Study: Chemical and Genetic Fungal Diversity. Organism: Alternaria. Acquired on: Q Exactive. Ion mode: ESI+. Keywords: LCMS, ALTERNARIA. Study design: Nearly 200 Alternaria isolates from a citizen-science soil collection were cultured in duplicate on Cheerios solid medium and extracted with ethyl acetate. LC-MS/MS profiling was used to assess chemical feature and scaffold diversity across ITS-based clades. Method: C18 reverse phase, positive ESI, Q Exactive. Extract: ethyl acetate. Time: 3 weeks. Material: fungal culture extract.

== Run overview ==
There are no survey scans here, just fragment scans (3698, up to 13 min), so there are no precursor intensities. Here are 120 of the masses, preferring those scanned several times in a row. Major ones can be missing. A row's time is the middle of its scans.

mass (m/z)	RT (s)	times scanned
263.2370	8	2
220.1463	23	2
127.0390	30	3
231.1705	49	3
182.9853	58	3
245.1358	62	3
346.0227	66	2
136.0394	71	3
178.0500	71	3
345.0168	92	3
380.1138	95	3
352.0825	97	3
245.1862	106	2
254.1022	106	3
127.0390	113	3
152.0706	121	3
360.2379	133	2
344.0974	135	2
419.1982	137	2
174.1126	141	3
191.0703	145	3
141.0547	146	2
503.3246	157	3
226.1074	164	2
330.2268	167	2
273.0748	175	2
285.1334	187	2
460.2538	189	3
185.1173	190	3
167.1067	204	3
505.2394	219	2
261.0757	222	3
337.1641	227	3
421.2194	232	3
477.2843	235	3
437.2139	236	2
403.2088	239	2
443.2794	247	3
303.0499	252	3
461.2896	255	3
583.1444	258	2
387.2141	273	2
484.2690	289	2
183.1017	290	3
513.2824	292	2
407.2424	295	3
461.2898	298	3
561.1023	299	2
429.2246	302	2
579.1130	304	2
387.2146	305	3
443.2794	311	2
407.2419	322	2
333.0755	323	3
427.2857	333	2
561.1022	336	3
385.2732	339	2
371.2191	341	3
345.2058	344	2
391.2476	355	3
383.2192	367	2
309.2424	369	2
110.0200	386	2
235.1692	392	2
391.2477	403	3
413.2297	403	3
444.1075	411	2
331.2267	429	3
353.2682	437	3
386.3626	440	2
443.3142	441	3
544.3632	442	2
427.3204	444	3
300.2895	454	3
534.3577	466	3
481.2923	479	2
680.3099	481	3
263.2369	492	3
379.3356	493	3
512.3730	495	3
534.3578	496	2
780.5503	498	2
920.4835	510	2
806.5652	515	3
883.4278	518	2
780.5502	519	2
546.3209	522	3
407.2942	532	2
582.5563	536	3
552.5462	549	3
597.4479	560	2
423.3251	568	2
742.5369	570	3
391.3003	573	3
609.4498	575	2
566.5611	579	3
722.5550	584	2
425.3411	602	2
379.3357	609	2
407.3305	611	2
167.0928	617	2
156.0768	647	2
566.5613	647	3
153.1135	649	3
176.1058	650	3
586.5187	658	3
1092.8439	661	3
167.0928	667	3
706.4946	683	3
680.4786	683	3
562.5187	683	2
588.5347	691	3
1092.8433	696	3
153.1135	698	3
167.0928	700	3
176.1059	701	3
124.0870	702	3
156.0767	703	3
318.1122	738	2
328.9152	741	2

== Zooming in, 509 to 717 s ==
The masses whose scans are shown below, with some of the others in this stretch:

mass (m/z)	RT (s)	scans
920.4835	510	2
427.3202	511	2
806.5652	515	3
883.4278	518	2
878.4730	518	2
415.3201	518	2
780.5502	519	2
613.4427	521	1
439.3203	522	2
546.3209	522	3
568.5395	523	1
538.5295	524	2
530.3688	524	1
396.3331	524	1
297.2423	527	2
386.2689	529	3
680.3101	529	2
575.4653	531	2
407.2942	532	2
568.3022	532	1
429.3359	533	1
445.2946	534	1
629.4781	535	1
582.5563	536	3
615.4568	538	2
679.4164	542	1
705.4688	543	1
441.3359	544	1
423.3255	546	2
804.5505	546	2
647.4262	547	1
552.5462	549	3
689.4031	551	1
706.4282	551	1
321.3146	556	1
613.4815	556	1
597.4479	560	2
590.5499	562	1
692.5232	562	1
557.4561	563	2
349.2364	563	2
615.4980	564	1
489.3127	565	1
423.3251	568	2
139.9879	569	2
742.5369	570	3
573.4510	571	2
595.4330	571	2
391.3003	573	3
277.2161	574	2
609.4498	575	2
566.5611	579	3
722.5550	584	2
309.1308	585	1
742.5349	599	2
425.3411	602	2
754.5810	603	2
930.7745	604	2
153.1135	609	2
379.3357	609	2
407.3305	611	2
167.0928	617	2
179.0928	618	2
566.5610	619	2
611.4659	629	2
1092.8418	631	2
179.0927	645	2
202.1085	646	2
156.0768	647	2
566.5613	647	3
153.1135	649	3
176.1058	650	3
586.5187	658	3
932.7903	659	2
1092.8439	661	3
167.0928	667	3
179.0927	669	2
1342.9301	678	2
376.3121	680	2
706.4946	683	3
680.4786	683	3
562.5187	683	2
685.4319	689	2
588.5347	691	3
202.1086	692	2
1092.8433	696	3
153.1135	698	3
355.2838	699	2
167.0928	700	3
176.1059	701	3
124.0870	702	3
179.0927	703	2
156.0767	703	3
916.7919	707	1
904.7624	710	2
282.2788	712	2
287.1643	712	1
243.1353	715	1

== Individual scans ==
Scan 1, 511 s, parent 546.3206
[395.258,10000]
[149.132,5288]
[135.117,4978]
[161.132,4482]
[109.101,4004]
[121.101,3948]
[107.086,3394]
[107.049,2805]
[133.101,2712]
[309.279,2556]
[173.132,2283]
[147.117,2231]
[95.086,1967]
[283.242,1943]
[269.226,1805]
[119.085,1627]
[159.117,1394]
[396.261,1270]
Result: Ion formula probably C34H44NO5+. This ion alone may not settle the call. Estimated probability 0.80.
Peaks: 95.086 C7H11+; 107.049 C7H7O+; 107.086 C8H11+; 109.101 C8H13+; 119.085 C9H11+; 133.101 C10H13+; 135.117 C10H15+; 147.117 C11H15+; 149.132 C11H17+; 159.117 C12H15+; 161.132 C12H17+; 173.132 C13H17+; 269.226 C20H29+; 283.242 C21H31+; 309.279 C20H37O2+; 395.258 C26H35O3+ loss of C8H9NO2

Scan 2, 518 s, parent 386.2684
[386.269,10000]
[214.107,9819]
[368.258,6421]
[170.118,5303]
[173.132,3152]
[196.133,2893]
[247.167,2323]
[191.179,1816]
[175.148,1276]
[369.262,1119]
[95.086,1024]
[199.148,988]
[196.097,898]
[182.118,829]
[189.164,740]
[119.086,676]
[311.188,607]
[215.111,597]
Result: Ion C24H36NO3+, likely [M+H]+ of C24H35NO3; structure open. Estimated probability 0.91.
Peaks: 95.086 C7H11+; 119.086 C9H11+; 170.118 C9H16NO2+; 173.132 C13H17+; 175.148 C13H19+; 182.118 C10H16NO2+; 189.164 C14H21+ loss of C10H15NO3; 191.179 C14H23+ loss of C10H13NO3; 196.097 C10H14NO3+ loss of C14H22; 196.133 C11H18NO2+ loss of C13H18O; 199.148 C15H19+ loss of C9H17NO3; 368.258 C24H34NO2+ loss of H2O; 386.269 precursor

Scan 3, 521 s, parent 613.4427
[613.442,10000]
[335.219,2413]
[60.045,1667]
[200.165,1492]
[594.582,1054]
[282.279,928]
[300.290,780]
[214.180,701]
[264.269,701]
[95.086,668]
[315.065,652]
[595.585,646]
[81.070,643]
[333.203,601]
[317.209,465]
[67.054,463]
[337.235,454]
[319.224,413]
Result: Ion formula probably C33H61N2O8+. A better scan would help confirm this. Estimated probability 0.77.
Peaks: 60.045 C2H6NO+; 67.054 C5H7+; 81.070 C6H9+; 95.086 C7H11+; 200.165 C11H22NO2+; 214.180 C12H24NO2+; 264.269 C18H34N+; 282.279 C18H36NO+; 300.290 C18H38NO2+; 319.224 C15H31N2O5+; 613.442 precursor

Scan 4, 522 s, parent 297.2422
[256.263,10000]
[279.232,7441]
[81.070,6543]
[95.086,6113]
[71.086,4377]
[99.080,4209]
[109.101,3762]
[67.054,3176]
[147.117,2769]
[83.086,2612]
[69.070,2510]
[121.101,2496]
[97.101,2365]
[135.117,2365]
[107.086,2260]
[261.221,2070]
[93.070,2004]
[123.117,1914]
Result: The ion is C18H33O3+. Estimated probability 1.00.
Peaks: 67.054 C5H7+; 69.070 C5H9+; 71.086 C5H11+; 81.070 C6H9+; 83.086 C6H11+; 93.070 C7H9+; 95.086 C7H11+; 97.101 C7H13+; 99.080 C6H11O+ loss of C12H22O2; 107.086 C8H11+ loss of C10H22O3; 109.101 C8H13+ loss of C10H20O3; 123.117 C9H15+ loss of C9H18O3; 135.117 C10H15+ loss of C8H18O3; 147.117 C11H15+; 261.221 C18H29O+ loss of 2 H2O; 279.232 C18H31O2+ loss of H2O

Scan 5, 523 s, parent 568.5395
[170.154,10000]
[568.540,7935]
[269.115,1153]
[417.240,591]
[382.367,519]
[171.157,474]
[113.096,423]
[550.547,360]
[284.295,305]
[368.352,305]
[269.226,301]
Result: Low-mass fragments fit 170.154 C10H20NO+. Tentative formulas, best first: C34H70N3O3+ 0.14.

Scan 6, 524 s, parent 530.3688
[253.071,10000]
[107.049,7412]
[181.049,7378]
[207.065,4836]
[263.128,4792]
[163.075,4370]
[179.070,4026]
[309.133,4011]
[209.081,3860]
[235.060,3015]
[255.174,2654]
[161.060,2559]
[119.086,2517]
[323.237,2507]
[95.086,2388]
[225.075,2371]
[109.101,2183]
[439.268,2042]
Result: Ion C28H52NO8+, likely [M+NH4]+ of C28H48O8; structure open. A better scan would help confirm this. Estimated probability 0.79.
Peaks: 95.086 C7H11+; 107.049 C7H7O+; 109.101 C8H13+; 119.086 C9H11+; 161.060 C10H9O2+; 163.075 C10H11O2+; 179.070 C10H11O3+; 181.049 C9H9O4+; 207.065 C11H11O4+; 209.081 C11H13O4+; 225.075 C11H13O5+; 235.060 C12H11O5+; 253.071 C12H13O6+; 255.174 C18H23O+; 263.128 C15H19O4+

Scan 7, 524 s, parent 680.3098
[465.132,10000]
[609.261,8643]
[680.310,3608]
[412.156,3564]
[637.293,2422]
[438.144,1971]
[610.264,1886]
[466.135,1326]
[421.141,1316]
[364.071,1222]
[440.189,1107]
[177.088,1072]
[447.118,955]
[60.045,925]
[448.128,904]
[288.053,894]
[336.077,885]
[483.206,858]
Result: Low-mass fragments fit 60.045 C2H6NO+.

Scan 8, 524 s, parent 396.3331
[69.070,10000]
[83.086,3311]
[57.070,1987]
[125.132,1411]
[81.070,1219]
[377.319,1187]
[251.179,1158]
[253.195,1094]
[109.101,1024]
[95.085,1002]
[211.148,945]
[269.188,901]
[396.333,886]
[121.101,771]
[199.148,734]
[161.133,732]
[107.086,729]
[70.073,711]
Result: Low-mass fragments fit 161.133 C12H17+, 125.132 C9H17+, 109.101 C8H13+, 107.086 C8H11+, 95.085 C7H11+, 83.086 C6H11+, 81.070 C6H9+, 69.070 C5H9+, 57.070 C4H9+.

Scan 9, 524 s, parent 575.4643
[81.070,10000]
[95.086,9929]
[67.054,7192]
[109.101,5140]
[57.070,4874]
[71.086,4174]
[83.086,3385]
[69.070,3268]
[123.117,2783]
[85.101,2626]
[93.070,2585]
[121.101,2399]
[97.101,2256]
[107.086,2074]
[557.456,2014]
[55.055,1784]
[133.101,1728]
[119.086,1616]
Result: Ion formula probably C36H63O5+.
Peaks: 55.055 C4H7+; 57.070 C4H9+; 67.054 C5H7+; 69.070 C5H9+; 71.086 C5H11+; 81.070 C6H9+; 83.086 C6H11+; 85.101 C6H13+; 93.070 C7H9+; 95.086 C7H11+; 97.101 C7H13+; 107.086 C8H11+; 109.101 C8H13+; 119.086 C9H11+; 123.117 C9H15+; 133.101 C10H13+; 557.456 C36H61O4+ loss of H2O

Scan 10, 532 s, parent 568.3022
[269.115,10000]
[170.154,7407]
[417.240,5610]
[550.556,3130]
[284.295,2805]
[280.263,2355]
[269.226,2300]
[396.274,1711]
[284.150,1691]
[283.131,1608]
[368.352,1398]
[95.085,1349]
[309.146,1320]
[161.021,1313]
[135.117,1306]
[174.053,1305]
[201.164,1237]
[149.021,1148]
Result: Low-mass fragments fit 170.154 C10H20NO+, 135.117 C10H15+, 95.085 C7H11+. Tentative formulas, best first: C29H47NO8P+ 0.19.

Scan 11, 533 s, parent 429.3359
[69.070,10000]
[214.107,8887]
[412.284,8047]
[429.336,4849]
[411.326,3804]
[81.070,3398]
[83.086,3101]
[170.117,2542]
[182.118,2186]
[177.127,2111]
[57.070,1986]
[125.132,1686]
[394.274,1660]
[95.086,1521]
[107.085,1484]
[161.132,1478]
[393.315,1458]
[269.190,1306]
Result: Ion C28H45O3+, likely [M+H]+ of C28H44O3; structure open. Estimated probability 0.74.
Peaks: 57.070 C4H9+; 69.070 C5H9+; 81.070 C6H9+; 83.086 C6H11+; 95.086 C7H11+; 107.085 C8H11+; 125.132 C9H17+; 161.132 C12H17+; 177.127 C12H17O+; 269.190 C19H25O+ loss of C9H20O2; 393.315 C28H41O+ loss of 2 H2O; 411.326 C28H43O2+ loss of H2O; 429.336 precursor
Ranked candidates for C28H44O3 [M+H]+: Ergosterol peroxide, CC(C)C(C)C=CC(C)C1CCC2C1(C)CCC1C23C=CC2(CC(O)CCC12C)OO3 9%; 3beta,5alpha-dihydroxyergosta-7,22-dien-6-one, CC(C)C(C)C=CC(C)C1CCC2C3=CC(=O)C4(O)CC(O)CCC4(C)C3CCC21C 6%; something else 85%

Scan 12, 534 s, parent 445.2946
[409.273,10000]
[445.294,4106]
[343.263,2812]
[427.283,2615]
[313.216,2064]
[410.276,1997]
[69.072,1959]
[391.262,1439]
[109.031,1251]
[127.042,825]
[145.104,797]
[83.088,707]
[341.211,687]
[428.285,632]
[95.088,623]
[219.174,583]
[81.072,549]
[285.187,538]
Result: Ion C27H41O5+, likely [M+H]+ of C27H40O5; structure open. A better scan would help confirm this. Estimated probability 0.86.
Peaks: 219.174 C15H23O+; 313.216 C21H29O2+ loss of C6H12O3; 341.211 C22H29O3+ loss of C5H12O2; 343.263 C23H35O2+ loss of C4H6O3; 391.262 C27H35O2+ loss of 3 H2O; 409.273 C27H37O3+ loss of 2 H2O; 445.294 precursor

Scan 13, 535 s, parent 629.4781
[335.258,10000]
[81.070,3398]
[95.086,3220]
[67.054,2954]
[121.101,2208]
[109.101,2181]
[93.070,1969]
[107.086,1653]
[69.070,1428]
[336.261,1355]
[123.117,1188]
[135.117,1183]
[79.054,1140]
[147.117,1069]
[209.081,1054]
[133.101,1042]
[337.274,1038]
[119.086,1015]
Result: Ion formula probably C39H65O6+.
Peaks: 67.054 C5H7+; 69.070 C5H9+; 79.054 C6H7+; 81.070 C6H9+; 93.070 C7H9+; 95.086 C7H11+; 107.086 C8H11+; 109.101 C8H13+; 119.086 C9H11+; 123.117 C9H15+; 133.101 C10H13+; 135.117 C10H15+; 147.117 C11H15+; 209.081 C11H13O4+; 335.258 C21H35O3+; 337.274 C21H37O3+

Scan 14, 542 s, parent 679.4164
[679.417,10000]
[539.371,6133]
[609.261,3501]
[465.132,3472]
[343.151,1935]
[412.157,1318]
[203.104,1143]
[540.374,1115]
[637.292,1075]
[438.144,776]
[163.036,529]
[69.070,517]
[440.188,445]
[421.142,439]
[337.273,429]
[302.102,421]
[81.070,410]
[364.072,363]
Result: Ion formula probably C36H59N2O10+. This ion alone may not settle the call.

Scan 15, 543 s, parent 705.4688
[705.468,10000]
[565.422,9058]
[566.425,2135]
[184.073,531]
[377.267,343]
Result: Ion formula probably C39H70KO8+. This ion alone may not settle the call. Estimated probability 0.54.
Peaks: 565.422 C32H62KO5+ loss of C7H8O3; 705.468 precursor

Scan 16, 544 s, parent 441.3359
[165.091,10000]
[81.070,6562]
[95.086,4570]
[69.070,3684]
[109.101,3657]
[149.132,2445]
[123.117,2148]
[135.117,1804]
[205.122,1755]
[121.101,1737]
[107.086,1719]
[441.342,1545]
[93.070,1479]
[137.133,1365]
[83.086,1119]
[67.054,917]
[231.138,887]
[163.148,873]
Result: Ion C29H45O3+, likely [M+H]+ of C29H44O3; structure open. Estimated probability 0.82. Class: Prenol lipids.
Peaks: 67.054 C5H7+; 69.070 C5H9+; 81.070 C6H9+; 83.086 C6H11+; 93.070 C7H9+; 95.086 C7H11+; 107.086 C8H11+; 109.101 C8H13+; 123.117 C9H15+; 135.117 C10H15+; 137.133 C10H17+; 149.132 C11H17+; 163.148 C12H19+; 165.091 C10H13O2+; 205.122 C13H17O2+; 231.138 C15H19O2+
Ranked candidates for C29H44O3 [M+H]+: Vatiquinone, CC(C)=CCCC(C)=CCCC(C)=CCCC(C)(O)CCC1=C(C)C(=O)C(C)=C(C)C1=O 41%; 13'-hydroxy-alpha-tocotrienol, CC(=CCCC(C)=CCCC(C)=CCCC1(C)CCc2c(C)c(O)c(C)c(C)c2O1)CO 13%; CC(C)=CCCC(C)=CCCC(C)=CCCC1(C)CCc2c(CO)c(O)c(C)c(C)c2O1 6%; something else 40%

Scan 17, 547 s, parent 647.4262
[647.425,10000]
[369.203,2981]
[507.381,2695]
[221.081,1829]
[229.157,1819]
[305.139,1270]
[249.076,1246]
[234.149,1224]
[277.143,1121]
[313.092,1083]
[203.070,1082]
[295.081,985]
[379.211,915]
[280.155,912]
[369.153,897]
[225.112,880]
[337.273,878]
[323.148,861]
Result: Tentative formulas, best first: C36H59N2O8+ 0.35.

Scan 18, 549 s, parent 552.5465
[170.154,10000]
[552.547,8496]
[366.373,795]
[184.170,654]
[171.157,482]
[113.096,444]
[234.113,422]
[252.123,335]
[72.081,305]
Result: Ion C34H70N3O2+, likely [M+H]+ of C34H69N3O2; structure open. Estimated probability 0.81. Class: Fatty Acyls.
Peaks: 113.096 C7H13O+; 170.154 C10H20NO+; 184.170 C11H22NO+; 366.373 C24H48NO+ loss of C10H22N2O; 552.547 precursor
Ranked candidates for C34H69N3O2 [M+H]+: CCCCCCCCCCCCCCCCCCCC(=O)NCCCCNCCCNC(=O)CCCCCC (in silico) 12%; something else 88%

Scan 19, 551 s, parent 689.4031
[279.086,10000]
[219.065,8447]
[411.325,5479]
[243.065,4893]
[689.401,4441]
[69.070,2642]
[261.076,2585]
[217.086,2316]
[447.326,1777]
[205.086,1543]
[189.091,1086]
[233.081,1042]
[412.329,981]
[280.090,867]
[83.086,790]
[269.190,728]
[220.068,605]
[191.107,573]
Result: Low-mass fragments fit 83.086 C6H11+, 69.070 C5H9+. Tentative formulas, best first: C34H61N2O10S+ 0.19.

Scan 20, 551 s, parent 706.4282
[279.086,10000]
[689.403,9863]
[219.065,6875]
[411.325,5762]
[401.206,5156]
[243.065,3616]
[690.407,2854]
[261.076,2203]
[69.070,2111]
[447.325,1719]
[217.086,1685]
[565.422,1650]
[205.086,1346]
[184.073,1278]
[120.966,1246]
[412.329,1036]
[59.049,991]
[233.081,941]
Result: Neutral losses: NH3 to 689.403. Low-mass fragments fit 69.070 C5H9+, 59.049 C3H7O+.

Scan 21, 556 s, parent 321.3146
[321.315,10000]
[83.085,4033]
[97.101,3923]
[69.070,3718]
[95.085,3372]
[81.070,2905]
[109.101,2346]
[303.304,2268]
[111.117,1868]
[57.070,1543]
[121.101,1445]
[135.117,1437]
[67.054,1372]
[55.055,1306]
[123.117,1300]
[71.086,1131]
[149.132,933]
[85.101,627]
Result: The ion is C22H41O+. Estimated probability 1.00. Class: Fatty Acyls.
Peaks: 55.055 C4H7+; 57.070 C4H9+; 67.054 C5H7+; 69.070 C5H9+; 71.086 C5H11+; 81.070 C6H9+; 83.085 C6H11+; 85.101 C6H13+; 95.085 C7H11+; 97.101 C7H13+; 109.101 C8H13+; 111.117 C8H15+; 123.117 C9H15+ loss of C13H26O; 135.117 C10H15+ loss of C12H26O; 149.132 C11H17+ loss of C11H24O; 303.304 C22H39+ loss of H2O; 321.315 precursor

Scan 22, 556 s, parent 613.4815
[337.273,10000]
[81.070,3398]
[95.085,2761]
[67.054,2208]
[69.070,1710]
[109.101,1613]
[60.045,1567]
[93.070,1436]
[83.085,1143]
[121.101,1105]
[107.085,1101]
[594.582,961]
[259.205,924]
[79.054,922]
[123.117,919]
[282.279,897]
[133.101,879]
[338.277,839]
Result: Ion C39H65O5+, likely [M+H]+ of C39H64O5; structure open. Estimated probability 0.91. Class: Glycerolipids.
Peaks: 67.054 C5H7+; 69.070 C5H9+; 79.054 C6H7+; 81.070 C6H9+; 83.085 C6H11+; 93.070 C7H9+; 95.085 C7H11+; 107.085 C8H11+; 109.101 C8H13+; 123.117 C9H15+; 133.101 C10H13+; 259.205 C18H27O+; 337.273 C21H37O3+

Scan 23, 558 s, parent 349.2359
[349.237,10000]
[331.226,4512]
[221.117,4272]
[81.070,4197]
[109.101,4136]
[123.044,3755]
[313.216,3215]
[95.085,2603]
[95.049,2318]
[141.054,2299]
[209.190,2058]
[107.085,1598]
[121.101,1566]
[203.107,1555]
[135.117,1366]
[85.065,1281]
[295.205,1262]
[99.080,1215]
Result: Ion C21H33O4+, likely [M+H]+ of C21H32O4; structure open. Estimated probability 0.81. Class: Prenol lipids.
Peaks: 81.070 C6H9+; 85.065 C5H9O+; 95.049 C6H7O+; 95.085 C7H11+; 99.080 C6H11O+; 107.085 C8H11+; 109.101 C8H13+; 123.044 C7H7O2+; 135.117 C10H15+; 141.054 C7H9O3+; 203.107 C13H15O2+ loss of C8H18O2; 209.190 C14H25O+ loss of C7H8O3; 221.117 C13H17O3+ loss of C8H16O; 295.205 C21H27O+ loss of 3 H2O; 313.216 C21H29O2+ loss of 2 H2O; 331.226 C21H31O3+ loss of H2O; 349.237 precursor

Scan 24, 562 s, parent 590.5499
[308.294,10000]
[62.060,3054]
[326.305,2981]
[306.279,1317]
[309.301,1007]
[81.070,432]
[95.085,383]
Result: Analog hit: Cer 36:2;O2 | [M+H-H2O]+ | delta +44.0262 | +C2H4O. Ion formula C38H72NO3+. The scaffold is a hypothesis.
Peaks: 81.070 C6H9+; 95.085 C7H11+; 308.294 C20H38NO+; 326.305 C20H40NO2+

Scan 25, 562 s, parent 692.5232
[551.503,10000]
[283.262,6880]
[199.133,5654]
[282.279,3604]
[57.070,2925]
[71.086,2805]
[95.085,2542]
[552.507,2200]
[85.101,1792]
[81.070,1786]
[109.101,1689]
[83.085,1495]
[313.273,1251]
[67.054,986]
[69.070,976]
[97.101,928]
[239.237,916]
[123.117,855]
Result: Fragments are those of a phosphatidylethanolamine. Mass fits PE 32:0, C37H74NO8P, as [M+H]+.
Peaks: 57.070 C4H9+; 67.054 C5H7+; 69.070 C5H9+; 71.086 C5H11+; 81.070 C6H9+; 83.085 C6H11+; 85.101 C6H13+; 95.085 C7H11+; 97.101 C7H13+; 109.101 C8H13+; 123.117 C9H15+; 199.133 C11H19O3+; 239.237 C16H31O+; 282.279 C18H36NO+; 283.262 C18H35O2+; 313.273 C19H37O3+; 551.503 C35H67O4+ loss of C2H8NO4P

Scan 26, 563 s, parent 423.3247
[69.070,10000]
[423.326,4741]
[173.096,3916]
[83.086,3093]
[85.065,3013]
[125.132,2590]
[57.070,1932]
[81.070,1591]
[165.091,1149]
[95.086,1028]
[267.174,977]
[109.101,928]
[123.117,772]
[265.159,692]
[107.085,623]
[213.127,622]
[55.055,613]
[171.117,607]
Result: The ion is C29H43O2+. Estimated probability 0.90.
Peaks: 55.055 C4H7+; 57.070 C4H9+; 69.070 C5H9+; 81.070 C6H9+; 83.086 C6H11+; 85.065 C5H9O+; 95.086 C7H11+; 107.085 C8H11+; 109.101 C8H13+; 123.117 C9H15+; 125.132 C9H17+; 165.091 C10H13O2+; 171.117 C13H15+; 173.096 C12H13O+; 213.127 C15H17O+; 265.159 C19H21O+ loss of C10H22O; 267.174 C19H23O+ loss of C10H20O; 423.326 precursor
Ranked candidates for C29H42O2 [M+H]+: COC1CC2(C)C(CCC2C(C)C=CC(C)C(C)C)c2cc3c(c(C)c21)CC(=O)CC3 (in silico) 6%; COC1CC(C(C)C=CC(C)C(C)C)C2(C)CCC3C(=C12)C=CC1=CC(=O)CCC13C 5%; something else 89%

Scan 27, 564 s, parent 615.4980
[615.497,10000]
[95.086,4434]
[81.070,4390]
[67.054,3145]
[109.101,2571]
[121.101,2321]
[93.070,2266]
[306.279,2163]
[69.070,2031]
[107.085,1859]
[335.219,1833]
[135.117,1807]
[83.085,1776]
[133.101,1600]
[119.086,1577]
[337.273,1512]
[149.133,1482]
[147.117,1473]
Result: The ion is C39H67O5+. Estimated probability 0.99. Class: Glycerolipids.
Peaks: 67.054 C5H7+; 69.070 C5H9+; 81.070 C6H9+; 83.085 C6H11+; 93.070 C7H9+; 95.086 C7H11+; 107.085 C8H11+; 109.101 C8H13+; 119.086 C9H11+; 133.101 C10H13+; 135.117 C10H15+; 147.117 C11H15+; 149.133 C11H17+; 337.273 C21H37O3+; 615.497 precursor

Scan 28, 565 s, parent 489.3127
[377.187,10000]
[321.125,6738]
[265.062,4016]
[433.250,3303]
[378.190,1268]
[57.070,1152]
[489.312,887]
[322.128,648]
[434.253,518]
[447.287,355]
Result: Ion C29H46O4P+, likely [M+H]+ of C29H45O4P; structure open. Estimated probability 0.96. Class: Organic phosphoric acids and derivatives.
Peaks: 57.070 C4H9+; 265.062 C13H14O4P+; 321.125 C17H22O4P+ loss of C12H24; 377.187 C21H30O4P+ loss of C8H16; 433.250 C25H38O4P+ loss of C4H8; 489.312 precursor

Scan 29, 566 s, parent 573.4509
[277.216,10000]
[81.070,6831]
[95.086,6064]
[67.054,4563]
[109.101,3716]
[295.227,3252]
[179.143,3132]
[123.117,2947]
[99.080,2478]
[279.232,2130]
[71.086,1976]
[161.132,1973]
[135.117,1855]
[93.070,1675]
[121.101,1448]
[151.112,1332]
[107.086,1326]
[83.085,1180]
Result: Ion formula probably C36H61O5+. Estimated probability 0.55.
Peaks: 67.054 C5H7+; 71.086 C5H11+; 81.070 C6H9+; 83.085 C6H11+; 93.070 C7H9+; 95.086 C7H11+; 99.080 C6H11O+; 107.086 C8H11+; 109.101 C8H13+; 123.117 C9H15+; 135.117 C10H15+; 151.112 C10H15O+; 161.132 C12H17+; 179.143 C12H19O+; 277.216 C18H29O2+; 279.232 C18H31O2+; 295.227 C18H31O3+

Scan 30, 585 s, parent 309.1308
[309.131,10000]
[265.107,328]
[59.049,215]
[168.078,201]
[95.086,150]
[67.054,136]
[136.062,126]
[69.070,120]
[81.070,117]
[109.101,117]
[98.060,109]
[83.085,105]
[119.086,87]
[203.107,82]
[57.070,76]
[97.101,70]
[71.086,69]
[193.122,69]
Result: Ion formula probably C14H22NaO6+. Estimated probability 0.56.
Peaks: 57.070 C4H9+; 59.049 C3H7O+; 67.054 C5H7+; 69.070 C5H9+; 71.086 C5H11+; 81.070 C6H9+; 83.085 C6H11+; 95.086 C7H11+; 97.101 C7H13+; 109.101 C8H13+; 119.086 C9H11+ loss of C5H11NaO6; 168.078 C9H12O3+•; 193.122 C12H17O2+ loss of C2H5NaO4; 203.107 C13H15O2+; 309.131 precursor

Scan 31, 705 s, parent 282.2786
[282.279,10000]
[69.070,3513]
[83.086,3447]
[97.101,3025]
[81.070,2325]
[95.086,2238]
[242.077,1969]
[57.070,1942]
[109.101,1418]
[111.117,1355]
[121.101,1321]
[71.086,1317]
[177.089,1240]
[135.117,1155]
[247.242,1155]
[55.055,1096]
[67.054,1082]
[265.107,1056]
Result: The ion is C18H36NO+. Estimated probability 1.00.
Peaks: 55.055 C4H7+; 57.070 C4H9+; 67.054 C5H7+; 69.070 C5H9+; 71.086 C5H11+; 81.070 C6H9+; 83.086 C6H11+ loss of C12H25NO; 95.086 C7H11+ loss of C11H25NO; 97.101 C7H13+ loss of C11H23NO; 109.101 C8H13+ loss of C10H23NO; 111.117 C8H15+ loss of C10H21NO; 135.117 C10H15+; 247.242 C18H31+ loss of H2O + NH3; 282.279 precursor

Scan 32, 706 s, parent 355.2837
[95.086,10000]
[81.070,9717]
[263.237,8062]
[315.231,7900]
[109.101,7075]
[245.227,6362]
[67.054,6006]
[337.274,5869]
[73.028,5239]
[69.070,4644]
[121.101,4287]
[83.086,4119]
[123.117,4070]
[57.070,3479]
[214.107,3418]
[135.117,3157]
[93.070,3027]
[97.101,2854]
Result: [M+H]+ of C21H38O4. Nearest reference: MG 18:2; the fit is partial. Class: monoacylglycerol.
Peaks: 81.070 C6H9+; 83.086 C6H11+; 93.070 C7H9+; 95.086 C7H11+; 97.101 C7H13+; 109.101 C8H13+; 123.117 C9H15+; 135.117 C10H15+; 245.227 C18H29+; 263.237 C18H31O+ loss of C3H8O3; 337.274 C21H37O3+ loss of H2O

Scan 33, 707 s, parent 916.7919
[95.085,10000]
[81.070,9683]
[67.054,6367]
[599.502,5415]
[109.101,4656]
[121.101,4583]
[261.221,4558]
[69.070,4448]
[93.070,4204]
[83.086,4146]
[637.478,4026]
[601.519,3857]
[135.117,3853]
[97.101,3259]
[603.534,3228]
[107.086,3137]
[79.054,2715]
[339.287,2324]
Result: Ion formula probably C57H106NO7+.
Peaks: 67.054 C5H7+; 69.070 C5H9+; 79.054 C6H7+; 81.070 C6H9+; 83.086 C6H11+; 93.070 C7H9+; 95.085 C7H11+; 97.101 C7H13+; 107.086 C8H11+; 109.101 C8H13+; 135.117 C10H15+; 261.221 C18H29O+; 599.502 C39H67O4+; 601.519 C39H69O4+; 603.534 C39H71O4+

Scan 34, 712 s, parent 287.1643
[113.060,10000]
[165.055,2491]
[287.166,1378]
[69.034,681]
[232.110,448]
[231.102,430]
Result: The ion is C18H23O3+. Estimated probability 0.99.
Peaks: 69.034 C4H5O+; 113.060 C6H9O2+ loss of C12H14O; 165.055 C9H9O3+ loss of C9H14; 231.102 C14H15O3+ loss of C4H8; 287.166 precursor

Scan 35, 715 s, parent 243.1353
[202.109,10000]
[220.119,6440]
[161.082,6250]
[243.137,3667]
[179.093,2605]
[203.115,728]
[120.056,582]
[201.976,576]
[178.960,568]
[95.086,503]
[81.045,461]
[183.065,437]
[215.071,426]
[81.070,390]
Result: The ion is C12H15N6+. This ion alone may not settle the call. Estimated probability 0.98.
Peaks: 81.045 C4H5N2+ loss of C8H10N4; 95.086 C7H11+ loss of C5H4N6; 120.056 C6H6N3+ loss of C6H9N3; 161.082 C8H9N4+ loss of C4H6N2; 202.109 C10H12N5+ loss of C2H3N; 243.137 precursor

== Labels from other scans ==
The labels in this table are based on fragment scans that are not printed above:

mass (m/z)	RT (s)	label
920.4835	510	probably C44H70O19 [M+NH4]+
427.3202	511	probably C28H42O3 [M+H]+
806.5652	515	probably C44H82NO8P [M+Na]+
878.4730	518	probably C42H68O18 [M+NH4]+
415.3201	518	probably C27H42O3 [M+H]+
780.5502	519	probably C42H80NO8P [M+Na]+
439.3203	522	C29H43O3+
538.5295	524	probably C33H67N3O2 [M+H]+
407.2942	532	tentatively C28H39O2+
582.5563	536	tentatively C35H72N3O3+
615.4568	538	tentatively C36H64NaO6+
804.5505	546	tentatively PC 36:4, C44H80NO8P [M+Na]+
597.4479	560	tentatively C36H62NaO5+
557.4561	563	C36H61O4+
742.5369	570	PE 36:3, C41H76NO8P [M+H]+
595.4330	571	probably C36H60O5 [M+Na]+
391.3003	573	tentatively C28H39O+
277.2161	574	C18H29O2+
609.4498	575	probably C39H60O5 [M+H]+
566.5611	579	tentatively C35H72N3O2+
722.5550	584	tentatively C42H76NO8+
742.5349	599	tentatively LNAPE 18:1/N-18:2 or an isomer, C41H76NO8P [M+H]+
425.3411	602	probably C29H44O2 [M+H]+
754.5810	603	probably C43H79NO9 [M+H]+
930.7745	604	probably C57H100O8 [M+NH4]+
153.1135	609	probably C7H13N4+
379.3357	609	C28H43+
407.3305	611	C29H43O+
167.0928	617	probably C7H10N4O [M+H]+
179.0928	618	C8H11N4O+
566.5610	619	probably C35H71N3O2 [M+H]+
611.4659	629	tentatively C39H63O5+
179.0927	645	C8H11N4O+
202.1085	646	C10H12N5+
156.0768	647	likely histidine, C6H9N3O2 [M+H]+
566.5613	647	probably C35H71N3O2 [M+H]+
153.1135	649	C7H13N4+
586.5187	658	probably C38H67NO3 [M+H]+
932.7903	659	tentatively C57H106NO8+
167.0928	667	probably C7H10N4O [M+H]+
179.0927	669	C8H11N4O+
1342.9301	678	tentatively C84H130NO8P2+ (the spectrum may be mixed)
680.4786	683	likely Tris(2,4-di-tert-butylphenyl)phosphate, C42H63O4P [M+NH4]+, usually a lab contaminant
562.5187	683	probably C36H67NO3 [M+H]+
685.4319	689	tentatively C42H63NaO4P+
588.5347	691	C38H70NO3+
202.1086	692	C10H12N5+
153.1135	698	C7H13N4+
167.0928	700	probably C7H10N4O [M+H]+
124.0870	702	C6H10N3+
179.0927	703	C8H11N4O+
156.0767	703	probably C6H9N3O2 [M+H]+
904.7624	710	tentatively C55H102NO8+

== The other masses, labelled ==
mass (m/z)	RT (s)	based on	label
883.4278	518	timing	probably [M+Na]+ of the molecule that gives 878.4730 (C42H68O18)
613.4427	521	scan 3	tentatively C33H61N2O8+
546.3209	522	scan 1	tentatively C34H44NO5+
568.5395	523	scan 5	unknown
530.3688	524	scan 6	probably C28H48O8 [M+NH4]+
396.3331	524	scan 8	unknown
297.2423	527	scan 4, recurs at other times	C18H33O3+ (perhaps background, or a peak's tail)
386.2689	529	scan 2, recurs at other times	probably C24H35NO3 [M+H]+ (perhaps background, or a peak's tail)
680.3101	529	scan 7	unknown
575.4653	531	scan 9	tentatively C36H63O5+
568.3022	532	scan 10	unknown
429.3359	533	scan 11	probably C28H44O3 [M+H]+
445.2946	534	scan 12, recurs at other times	probably C27H40O5 [M+H]+ (perhaps background, or a peak's tail)
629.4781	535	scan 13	tentatively C39H65O6+
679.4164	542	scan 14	tentatively C36H59N2O10+
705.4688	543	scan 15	tentatively C39H70KO8+
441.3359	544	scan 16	probably C29H44O3 [M+H]+
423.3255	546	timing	probably [M+H-H2O]+ of the molecule that gives 441.3359 (C29H44O3)
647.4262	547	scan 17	unknown
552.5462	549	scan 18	probably C34H69N3O2 [M+H]+
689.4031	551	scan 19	unknown
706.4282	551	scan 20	unknown
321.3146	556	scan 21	C22H41O+
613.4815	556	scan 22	probably C39H64O5 [M+H]+
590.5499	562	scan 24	C38H72NO3+
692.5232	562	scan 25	PE 32:0, C37H74NO8P [M+H]+
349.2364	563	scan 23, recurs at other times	probably C21H32O4 [M+H]+ (perhaps background, or a peak's tail)
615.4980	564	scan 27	C39H67O5+
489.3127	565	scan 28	probably C29H45O4P [M+H]+
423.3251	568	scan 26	C29H43O2+
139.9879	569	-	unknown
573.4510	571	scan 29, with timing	probably [M+H]+ of the molecule that gives 595.4330 (C36H60O5)
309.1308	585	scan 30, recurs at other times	tentatively C14H22NaO6+ (perhaps background, or a peak's tail)
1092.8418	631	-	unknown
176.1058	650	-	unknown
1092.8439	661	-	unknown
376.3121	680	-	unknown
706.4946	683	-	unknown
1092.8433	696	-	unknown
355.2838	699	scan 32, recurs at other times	tentatively MG 18:2 or an isomer, C21H38O4 [M+H]+ (perhaps background, or a peak's tail)
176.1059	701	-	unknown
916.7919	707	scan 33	tentatively C57H106NO7+
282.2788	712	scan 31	C18H36NO+
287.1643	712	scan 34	C18H23O3+
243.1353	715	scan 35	probably C12H15N6+

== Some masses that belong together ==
- At 518 s, 2 masses probably come from one molecule, C42H68O18: 878.4730 [M+NH4]+ and 883.4278 [M+Na]+.
- At 544 s, 2 masses probably come from one molecule, C29H44O3: 441.3359 [M+H]+ and 423.3255 [M+H-H2O]+.
- At 571 s, 2 masses probably come from one molecule, C36H60O5: 595.4330 [M+Na]+ and 573.4510 [M+H]+.